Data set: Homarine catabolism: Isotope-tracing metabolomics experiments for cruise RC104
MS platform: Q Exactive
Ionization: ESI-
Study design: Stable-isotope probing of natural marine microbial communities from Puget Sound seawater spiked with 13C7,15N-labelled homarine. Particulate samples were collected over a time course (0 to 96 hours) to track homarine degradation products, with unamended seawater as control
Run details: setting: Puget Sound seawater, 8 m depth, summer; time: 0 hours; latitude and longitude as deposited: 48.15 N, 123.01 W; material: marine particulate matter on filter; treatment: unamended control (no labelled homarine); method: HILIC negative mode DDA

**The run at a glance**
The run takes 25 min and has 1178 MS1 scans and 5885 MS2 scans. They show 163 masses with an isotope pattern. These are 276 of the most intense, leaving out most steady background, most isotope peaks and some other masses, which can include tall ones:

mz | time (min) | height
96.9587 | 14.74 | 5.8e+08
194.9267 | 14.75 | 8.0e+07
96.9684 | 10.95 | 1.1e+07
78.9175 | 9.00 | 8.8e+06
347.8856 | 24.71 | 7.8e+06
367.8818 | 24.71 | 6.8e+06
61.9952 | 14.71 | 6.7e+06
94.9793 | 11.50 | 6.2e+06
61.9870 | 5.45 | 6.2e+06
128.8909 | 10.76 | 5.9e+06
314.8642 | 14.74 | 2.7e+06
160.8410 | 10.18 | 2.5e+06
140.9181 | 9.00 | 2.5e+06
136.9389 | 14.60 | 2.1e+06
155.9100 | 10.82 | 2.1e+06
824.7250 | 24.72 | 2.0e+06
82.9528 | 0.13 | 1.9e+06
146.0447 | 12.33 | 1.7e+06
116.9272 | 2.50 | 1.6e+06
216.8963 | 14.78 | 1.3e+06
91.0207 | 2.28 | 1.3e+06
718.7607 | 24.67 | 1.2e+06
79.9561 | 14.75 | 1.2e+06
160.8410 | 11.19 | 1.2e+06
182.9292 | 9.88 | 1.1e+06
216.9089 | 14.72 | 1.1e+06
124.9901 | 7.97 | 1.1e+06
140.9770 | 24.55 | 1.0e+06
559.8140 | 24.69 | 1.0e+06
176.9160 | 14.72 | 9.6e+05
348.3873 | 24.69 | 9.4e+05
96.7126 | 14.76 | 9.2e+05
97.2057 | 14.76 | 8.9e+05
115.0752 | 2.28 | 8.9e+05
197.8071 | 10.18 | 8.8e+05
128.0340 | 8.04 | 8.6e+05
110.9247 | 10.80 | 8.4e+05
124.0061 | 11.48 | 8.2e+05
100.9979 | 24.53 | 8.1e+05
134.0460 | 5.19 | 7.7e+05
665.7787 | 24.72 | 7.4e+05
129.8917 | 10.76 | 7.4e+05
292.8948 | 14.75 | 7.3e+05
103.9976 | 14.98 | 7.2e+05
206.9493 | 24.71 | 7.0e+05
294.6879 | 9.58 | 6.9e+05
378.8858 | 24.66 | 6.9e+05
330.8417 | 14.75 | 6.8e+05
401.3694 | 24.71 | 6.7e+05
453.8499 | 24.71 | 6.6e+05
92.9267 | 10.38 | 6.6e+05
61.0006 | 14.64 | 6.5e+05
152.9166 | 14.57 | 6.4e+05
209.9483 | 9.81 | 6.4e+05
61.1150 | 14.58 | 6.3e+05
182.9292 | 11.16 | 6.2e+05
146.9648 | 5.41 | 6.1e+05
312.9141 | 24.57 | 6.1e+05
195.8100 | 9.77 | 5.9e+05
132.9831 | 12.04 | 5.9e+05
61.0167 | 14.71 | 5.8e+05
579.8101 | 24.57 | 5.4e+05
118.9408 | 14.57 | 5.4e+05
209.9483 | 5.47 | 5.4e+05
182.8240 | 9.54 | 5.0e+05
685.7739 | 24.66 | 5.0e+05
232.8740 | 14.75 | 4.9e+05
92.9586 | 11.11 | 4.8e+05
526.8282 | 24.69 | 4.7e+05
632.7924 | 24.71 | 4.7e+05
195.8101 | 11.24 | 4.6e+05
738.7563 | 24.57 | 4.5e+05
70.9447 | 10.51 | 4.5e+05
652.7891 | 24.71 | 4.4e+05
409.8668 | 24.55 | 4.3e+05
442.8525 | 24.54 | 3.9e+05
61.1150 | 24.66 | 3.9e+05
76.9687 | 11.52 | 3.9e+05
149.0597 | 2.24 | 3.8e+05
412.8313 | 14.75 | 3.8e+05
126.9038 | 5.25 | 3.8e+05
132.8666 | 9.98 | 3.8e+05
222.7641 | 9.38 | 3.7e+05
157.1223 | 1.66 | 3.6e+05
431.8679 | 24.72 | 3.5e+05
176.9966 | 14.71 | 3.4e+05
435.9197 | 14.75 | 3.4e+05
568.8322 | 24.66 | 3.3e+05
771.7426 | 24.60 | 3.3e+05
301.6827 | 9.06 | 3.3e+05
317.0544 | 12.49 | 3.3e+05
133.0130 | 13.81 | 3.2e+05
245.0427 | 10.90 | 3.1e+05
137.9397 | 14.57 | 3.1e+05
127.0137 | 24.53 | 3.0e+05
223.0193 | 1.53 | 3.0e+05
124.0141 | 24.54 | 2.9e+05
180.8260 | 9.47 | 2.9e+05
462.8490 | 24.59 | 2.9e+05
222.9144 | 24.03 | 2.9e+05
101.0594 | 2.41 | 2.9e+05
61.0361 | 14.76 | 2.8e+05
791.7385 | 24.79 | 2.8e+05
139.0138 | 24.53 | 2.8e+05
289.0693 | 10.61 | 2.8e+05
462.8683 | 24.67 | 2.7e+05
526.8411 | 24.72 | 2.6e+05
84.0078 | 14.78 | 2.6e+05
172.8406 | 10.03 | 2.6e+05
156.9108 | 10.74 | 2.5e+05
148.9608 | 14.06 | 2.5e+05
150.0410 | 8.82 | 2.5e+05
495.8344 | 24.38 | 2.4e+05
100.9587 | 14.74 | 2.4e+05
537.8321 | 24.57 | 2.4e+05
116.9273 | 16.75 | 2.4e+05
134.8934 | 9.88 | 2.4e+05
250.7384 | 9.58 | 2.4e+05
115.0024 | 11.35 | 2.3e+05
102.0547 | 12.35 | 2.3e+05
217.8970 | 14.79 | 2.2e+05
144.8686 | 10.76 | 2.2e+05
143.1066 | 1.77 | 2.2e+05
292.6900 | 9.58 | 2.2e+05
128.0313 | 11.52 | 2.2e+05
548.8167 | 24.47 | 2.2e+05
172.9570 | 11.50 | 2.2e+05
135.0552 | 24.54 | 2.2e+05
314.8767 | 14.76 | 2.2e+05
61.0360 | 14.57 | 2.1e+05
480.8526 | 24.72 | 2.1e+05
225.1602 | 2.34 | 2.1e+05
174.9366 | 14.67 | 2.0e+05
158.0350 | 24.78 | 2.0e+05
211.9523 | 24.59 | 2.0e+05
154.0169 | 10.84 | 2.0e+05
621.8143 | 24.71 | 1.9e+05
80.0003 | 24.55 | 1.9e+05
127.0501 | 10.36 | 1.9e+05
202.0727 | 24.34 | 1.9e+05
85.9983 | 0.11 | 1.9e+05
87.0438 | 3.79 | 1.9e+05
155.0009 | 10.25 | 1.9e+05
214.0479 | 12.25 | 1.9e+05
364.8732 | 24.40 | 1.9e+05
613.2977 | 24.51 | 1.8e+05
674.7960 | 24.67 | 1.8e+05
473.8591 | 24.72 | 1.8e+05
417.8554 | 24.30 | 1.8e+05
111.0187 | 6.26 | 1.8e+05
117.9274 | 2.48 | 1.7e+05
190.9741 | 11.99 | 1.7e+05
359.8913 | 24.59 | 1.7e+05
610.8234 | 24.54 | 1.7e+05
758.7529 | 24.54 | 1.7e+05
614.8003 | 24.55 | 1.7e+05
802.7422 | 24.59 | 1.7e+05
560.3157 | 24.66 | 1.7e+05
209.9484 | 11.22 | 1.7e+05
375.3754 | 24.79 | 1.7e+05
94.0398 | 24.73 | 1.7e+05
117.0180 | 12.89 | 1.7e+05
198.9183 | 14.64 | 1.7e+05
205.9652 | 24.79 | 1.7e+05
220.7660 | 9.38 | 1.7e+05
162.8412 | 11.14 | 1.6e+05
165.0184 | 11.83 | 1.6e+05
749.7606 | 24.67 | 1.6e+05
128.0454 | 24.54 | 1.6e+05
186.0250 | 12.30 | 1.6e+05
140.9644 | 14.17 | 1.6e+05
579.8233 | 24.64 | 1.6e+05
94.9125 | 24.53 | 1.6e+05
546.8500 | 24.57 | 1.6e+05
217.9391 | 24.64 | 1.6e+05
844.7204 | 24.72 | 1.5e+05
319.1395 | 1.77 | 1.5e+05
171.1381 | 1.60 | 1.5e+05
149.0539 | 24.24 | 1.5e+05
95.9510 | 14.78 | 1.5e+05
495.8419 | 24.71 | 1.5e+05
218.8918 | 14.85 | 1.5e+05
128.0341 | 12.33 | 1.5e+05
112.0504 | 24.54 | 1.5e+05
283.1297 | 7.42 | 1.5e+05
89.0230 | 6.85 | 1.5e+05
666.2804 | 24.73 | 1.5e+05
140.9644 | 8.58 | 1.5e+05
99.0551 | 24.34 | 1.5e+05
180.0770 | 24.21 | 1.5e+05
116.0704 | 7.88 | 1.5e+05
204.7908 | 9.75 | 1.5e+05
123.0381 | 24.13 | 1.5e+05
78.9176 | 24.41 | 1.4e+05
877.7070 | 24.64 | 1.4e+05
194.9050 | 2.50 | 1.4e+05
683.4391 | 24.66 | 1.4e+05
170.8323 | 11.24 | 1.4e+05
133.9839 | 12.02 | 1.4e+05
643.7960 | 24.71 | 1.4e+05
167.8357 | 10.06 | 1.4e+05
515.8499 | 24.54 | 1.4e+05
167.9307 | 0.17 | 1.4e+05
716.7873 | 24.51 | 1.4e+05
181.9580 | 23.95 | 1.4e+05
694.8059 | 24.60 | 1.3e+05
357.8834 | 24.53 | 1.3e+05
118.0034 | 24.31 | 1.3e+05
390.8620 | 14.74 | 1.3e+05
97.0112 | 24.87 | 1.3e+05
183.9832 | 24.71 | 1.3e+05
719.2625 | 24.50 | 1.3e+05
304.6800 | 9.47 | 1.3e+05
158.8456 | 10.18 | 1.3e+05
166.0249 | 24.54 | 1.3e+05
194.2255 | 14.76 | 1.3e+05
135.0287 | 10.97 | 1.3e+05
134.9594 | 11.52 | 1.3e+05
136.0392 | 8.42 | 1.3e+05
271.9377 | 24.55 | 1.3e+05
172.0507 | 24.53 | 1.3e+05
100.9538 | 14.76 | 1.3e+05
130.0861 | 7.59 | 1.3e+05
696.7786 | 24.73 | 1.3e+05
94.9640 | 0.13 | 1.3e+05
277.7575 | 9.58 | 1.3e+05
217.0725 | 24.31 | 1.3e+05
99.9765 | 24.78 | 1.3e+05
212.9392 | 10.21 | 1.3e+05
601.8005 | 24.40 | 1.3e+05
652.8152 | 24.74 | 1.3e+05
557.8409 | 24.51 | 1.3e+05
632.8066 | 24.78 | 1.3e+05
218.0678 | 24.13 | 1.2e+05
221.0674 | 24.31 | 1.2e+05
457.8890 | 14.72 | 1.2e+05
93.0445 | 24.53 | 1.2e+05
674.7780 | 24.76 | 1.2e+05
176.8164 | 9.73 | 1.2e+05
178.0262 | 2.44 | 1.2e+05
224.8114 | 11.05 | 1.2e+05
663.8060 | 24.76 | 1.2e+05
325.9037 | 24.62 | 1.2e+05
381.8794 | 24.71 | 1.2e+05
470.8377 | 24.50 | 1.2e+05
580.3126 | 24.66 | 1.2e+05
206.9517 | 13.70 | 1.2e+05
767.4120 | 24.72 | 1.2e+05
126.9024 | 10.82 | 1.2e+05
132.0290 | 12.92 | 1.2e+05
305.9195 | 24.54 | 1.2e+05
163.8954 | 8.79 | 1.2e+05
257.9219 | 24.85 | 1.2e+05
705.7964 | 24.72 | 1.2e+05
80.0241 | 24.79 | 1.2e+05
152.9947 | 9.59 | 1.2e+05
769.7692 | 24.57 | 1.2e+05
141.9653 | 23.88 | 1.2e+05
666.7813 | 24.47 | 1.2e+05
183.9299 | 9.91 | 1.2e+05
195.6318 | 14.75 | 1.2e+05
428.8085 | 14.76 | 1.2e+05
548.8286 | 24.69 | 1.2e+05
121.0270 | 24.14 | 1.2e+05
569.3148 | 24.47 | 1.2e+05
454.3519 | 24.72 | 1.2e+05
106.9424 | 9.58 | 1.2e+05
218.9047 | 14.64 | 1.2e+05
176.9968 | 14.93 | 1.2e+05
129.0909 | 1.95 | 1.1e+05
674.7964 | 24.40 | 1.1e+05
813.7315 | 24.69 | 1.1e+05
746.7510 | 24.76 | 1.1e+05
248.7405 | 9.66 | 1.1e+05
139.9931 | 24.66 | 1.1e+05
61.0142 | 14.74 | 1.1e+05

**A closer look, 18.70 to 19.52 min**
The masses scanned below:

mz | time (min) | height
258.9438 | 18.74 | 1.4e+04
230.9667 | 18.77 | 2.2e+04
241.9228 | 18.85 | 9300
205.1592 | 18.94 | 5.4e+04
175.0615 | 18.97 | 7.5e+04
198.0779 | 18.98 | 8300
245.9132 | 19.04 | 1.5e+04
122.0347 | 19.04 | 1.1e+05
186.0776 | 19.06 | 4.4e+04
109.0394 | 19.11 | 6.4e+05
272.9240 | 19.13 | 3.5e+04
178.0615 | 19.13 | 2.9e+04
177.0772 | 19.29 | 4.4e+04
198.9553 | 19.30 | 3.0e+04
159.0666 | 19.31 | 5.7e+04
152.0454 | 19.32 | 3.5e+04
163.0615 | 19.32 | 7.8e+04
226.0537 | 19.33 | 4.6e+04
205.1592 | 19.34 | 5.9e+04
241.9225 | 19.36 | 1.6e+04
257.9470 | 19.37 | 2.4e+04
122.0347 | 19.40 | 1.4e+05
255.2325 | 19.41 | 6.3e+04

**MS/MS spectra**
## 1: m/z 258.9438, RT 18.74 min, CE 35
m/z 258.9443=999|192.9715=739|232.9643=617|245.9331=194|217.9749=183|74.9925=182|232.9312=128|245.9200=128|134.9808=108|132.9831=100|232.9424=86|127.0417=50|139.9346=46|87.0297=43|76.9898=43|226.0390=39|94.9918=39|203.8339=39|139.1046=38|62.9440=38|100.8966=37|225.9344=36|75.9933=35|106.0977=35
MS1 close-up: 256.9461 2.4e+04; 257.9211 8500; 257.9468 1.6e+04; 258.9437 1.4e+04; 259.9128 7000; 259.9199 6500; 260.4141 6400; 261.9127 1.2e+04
Reads as inorganic or metal-containing ion. (p = 0.80)

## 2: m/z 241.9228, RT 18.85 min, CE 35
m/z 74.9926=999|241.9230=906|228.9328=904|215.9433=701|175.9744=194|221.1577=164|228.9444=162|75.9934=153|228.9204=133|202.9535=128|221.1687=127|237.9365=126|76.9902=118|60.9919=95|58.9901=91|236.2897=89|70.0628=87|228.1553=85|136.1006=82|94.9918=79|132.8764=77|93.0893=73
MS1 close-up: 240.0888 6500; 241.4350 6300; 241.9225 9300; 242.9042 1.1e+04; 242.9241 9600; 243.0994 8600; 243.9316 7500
Reads as inorganic or metal-containing ion. (p = 0.80)

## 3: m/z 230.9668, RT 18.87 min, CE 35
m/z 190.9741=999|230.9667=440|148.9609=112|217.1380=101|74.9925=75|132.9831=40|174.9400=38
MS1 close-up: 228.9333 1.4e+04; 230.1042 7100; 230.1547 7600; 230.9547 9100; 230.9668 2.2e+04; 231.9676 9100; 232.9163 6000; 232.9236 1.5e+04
Reads as inorganic or metal-containing ion. (p = 0.80)

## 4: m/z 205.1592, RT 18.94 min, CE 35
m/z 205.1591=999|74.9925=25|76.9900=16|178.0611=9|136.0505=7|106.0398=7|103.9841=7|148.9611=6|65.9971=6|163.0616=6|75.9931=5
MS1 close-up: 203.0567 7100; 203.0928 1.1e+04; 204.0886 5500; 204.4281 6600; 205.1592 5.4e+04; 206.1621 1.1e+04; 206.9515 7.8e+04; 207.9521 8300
Tentative composition C14H21O-. A better scan would help confirm this.

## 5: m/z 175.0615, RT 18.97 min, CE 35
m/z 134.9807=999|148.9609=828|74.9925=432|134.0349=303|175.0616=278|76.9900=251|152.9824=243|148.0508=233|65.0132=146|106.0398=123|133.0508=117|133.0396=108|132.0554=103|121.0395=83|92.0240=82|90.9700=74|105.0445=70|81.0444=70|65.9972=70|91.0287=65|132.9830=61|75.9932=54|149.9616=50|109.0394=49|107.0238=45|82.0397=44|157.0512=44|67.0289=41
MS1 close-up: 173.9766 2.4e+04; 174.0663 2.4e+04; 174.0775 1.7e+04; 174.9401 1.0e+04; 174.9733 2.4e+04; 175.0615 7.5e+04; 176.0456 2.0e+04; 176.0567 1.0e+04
Tentative composition C7H11O5-. Some main peaks are unassigned, so the spectrum may be mixed.

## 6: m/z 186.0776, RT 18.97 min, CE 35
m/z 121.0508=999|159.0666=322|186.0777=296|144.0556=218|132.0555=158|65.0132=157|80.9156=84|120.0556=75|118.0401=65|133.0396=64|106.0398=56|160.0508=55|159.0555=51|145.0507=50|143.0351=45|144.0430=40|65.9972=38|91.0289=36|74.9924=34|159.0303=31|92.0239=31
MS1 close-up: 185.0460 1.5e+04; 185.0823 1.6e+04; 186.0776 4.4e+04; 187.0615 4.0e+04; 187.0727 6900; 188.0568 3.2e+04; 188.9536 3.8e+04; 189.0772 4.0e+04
Ion formula C9H8N5-; adduct and structure open. A better scan would help confirm this.

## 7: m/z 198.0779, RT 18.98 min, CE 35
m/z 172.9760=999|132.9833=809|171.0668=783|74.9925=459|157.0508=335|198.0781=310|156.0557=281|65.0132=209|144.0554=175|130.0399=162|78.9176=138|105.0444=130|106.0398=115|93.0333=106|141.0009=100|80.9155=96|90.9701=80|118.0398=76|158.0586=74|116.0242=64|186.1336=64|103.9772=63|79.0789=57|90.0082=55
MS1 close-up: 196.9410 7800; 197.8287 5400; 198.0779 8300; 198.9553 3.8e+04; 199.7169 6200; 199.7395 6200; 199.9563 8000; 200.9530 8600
Mass differences fit HCN to 171.0668. Fragments with one fitting formula: 171.0668 C8H11O4-. No confident formula. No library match.

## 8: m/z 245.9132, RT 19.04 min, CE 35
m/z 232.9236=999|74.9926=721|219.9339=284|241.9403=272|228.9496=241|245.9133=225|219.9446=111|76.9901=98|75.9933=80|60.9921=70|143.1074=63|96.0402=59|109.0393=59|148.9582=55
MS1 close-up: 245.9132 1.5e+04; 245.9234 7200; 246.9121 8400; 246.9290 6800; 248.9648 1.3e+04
Reads as inorganic or metal-containing ion. (p = 0.80)

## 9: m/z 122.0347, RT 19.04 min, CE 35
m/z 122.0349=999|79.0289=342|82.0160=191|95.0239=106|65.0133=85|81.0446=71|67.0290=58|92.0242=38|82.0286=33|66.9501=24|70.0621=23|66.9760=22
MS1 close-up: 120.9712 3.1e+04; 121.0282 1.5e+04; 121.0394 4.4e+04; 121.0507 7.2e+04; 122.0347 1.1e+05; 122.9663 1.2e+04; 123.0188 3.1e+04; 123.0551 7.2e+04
Mass differences fit HCN to 95.0239, CH2O to 92.0242, HNCO to 79.0289. No confident formula. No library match.

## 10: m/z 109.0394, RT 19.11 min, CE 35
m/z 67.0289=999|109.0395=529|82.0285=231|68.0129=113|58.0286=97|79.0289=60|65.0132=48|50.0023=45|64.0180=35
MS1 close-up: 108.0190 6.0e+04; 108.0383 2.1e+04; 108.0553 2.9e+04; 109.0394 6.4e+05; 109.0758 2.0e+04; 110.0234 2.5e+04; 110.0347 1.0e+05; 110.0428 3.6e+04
Mass differences fit HCN to 82.0285, C2H2O to 67.0289. No confident formula. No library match.

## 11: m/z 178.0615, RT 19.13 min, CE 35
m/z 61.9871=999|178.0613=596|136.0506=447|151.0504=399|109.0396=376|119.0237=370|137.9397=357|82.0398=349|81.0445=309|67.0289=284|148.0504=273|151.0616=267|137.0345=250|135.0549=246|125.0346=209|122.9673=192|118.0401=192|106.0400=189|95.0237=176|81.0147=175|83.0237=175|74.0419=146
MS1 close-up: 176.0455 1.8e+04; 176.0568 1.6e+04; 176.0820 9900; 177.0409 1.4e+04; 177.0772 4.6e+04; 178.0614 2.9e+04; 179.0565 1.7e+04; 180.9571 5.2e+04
Mass differences fit HCN to 151.0504, CH2O to 148.0504, C2H2O to 136.0506, C2H4O2 to 118.0401. No confident formula. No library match.

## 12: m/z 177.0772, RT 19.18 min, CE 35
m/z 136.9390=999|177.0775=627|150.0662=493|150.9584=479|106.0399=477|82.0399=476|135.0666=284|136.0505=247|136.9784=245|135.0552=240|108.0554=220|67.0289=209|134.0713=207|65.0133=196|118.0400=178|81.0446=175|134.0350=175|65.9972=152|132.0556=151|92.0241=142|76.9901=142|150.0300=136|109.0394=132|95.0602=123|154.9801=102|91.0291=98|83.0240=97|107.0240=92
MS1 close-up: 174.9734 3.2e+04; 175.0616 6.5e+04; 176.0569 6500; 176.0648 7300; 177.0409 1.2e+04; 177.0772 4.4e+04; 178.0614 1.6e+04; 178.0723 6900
Mass differences fit HCN to 150.0662, C2H2O to 135.0666, HNCO to 134.0713, CH3NO to 132.0556. No confident formula. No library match.

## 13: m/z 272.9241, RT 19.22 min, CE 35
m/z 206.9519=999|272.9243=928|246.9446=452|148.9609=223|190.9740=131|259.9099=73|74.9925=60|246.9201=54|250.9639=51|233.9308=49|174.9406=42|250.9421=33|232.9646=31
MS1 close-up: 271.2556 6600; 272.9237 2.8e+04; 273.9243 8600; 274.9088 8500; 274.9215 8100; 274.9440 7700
Reads as inorganic or metal-containing ion. (p = 0.80)

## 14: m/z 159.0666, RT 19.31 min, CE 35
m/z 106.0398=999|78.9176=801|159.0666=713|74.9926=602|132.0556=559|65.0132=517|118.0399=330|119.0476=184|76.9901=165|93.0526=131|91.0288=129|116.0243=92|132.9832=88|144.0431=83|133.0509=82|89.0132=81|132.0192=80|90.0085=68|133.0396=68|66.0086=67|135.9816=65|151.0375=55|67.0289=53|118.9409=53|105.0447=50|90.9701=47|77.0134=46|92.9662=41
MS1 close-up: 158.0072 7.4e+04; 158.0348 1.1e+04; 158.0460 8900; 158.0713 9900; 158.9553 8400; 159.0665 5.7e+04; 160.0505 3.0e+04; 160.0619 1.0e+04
Tentative composition C8H7N4-. The call may need more than this one scan.

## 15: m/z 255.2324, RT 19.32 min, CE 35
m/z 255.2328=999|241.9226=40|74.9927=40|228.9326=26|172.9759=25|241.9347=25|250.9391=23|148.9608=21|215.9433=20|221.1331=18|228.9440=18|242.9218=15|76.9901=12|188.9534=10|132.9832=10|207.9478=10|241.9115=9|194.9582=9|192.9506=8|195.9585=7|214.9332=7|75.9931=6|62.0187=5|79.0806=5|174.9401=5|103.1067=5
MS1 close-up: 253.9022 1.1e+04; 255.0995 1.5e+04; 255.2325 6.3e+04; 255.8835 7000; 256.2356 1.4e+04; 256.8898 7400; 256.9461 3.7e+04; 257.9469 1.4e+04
Tentative composition C16H31O2-.

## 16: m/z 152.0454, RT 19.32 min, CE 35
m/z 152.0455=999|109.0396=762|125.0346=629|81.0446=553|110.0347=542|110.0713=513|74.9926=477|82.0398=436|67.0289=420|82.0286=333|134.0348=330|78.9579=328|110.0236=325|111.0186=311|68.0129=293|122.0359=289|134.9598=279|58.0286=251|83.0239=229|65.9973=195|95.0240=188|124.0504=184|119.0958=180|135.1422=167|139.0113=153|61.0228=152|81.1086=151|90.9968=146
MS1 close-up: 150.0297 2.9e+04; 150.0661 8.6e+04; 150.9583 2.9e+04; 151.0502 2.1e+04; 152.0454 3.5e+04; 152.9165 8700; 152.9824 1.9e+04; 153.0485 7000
Mass differences fit H2O to 134.0348, HCN to 125.0346, C2H2O to 110.0347, HNCO to 109.0396. Fragments with one fitting formula: 122.0359 C5H4N3O-. No confident formula. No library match.

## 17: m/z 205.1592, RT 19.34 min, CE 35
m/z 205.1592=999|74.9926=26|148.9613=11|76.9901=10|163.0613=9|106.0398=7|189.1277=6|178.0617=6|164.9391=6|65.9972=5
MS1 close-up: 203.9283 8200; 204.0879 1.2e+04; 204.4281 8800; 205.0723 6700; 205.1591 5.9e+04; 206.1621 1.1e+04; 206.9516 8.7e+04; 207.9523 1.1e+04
Tentative composition C14H21O-. A better scan would help confirm this.

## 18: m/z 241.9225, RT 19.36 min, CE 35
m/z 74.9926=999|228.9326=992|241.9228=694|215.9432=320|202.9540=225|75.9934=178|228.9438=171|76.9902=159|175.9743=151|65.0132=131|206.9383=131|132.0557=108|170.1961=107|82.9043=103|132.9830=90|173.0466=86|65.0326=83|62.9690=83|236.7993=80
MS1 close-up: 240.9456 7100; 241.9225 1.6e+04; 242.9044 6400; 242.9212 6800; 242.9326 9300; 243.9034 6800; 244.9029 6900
Reads as inorganic or metal-containing ion. (p = 0.80)

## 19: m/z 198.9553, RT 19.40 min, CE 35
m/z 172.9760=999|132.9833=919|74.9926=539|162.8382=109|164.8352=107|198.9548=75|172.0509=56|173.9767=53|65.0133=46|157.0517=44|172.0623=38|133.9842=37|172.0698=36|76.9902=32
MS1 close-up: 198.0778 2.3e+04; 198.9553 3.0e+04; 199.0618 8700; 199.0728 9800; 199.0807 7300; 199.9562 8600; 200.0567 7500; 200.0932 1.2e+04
Reads as inorganic or metal-containing ion. (p = 0.80)

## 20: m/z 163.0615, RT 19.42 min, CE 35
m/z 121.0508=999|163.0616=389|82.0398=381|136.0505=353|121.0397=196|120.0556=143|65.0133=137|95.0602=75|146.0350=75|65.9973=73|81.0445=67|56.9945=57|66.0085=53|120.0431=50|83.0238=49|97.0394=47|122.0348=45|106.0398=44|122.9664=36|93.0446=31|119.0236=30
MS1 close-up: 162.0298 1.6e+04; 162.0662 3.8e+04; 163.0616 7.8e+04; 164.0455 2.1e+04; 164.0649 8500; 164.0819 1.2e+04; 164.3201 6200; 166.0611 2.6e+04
Mass differences fit HCN to 136.0505, C2H2O to 121.0508, HNCO to 120.0556. No confident formula. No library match.

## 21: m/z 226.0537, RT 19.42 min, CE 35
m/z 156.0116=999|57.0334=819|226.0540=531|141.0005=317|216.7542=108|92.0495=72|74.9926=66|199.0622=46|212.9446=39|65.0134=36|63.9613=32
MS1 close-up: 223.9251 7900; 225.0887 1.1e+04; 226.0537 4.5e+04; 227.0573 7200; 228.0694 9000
Tentative composition C10H12NO3S-. The call may need more than this one scan.

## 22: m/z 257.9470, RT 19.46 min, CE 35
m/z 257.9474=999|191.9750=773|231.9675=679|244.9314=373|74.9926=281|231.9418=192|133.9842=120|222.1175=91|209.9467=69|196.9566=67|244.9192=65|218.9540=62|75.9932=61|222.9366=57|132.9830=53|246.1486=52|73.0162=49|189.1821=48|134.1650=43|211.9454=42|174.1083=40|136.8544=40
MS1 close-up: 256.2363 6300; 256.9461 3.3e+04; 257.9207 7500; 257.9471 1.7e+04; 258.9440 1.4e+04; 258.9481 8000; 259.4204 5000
Reads as inorganic or metal-containing ion. (p = 0.80)

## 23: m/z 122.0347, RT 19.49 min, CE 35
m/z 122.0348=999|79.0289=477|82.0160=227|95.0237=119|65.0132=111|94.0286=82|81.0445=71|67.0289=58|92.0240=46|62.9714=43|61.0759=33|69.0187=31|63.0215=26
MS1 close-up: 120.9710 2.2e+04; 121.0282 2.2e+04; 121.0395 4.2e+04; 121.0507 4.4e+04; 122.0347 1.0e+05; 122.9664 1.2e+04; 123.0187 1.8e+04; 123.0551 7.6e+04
Mass differences fit HCN to 95.0237, HNCO to 79.0289. No confident formula. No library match.

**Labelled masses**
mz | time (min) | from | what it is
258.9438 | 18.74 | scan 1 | probably an inorganic or metal-containing ion
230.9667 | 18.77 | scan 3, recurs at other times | probably an inorganic or metal-containing ion (perhaps background, or a peak's tail)
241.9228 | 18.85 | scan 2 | probably an inorganic or metal-containing ion
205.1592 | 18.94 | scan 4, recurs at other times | tentatively C14H21O- (perhaps background, or a peak's tail)
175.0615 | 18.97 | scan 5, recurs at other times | tentatively C7H11O5- (the spectrum may be mixed) (perhaps background, or a peak's tail)
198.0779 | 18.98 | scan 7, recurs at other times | not assigned (perhaps background, or a peak's tail)
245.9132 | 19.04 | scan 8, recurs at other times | probably an inorganic or metal-containing ion (perhaps background, or a peak's tail)
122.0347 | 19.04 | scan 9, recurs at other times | not assigned (perhaps background, or a peak's tail)
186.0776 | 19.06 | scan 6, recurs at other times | probably C9H8N5- (perhaps background, or a peak's tail)
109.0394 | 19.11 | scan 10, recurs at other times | not assigned (perhaps background, or a peak's tail)
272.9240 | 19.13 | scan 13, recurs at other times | probably an inorganic or metal-containing ion (perhaps background, or a peak's tail)
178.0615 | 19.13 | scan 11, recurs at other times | not assigned (perhaps background, or a peak's tail)
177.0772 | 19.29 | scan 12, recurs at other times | not assigned (perhaps background, or a peak's tail)
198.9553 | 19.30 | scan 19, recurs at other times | probably an inorganic or metal-containing ion (perhaps background, or a peak's tail)
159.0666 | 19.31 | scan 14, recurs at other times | tentatively C8H7N4- (perhaps background, or a peak's tail)
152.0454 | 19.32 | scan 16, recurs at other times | not assigned (perhaps background, or a peak's tail)
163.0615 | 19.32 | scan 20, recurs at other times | not assigned (perhaps background, or a peak's tail)
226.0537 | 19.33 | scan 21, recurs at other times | tentatively C10H12NO3S- (perhaps background, or a peak's tail)
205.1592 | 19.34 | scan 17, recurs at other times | tentatively C14H21O- (perhaps background, or a peak's tail)
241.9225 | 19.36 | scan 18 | probably an inorganic or metal-containing ion
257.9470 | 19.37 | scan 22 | probably an inorganic or metal-containing ion
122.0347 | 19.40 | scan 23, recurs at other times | not assigned (perhaps background, or a peak's tail)
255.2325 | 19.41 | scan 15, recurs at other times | tentatively C16H31O2- (perhaps background, or a peak's tail)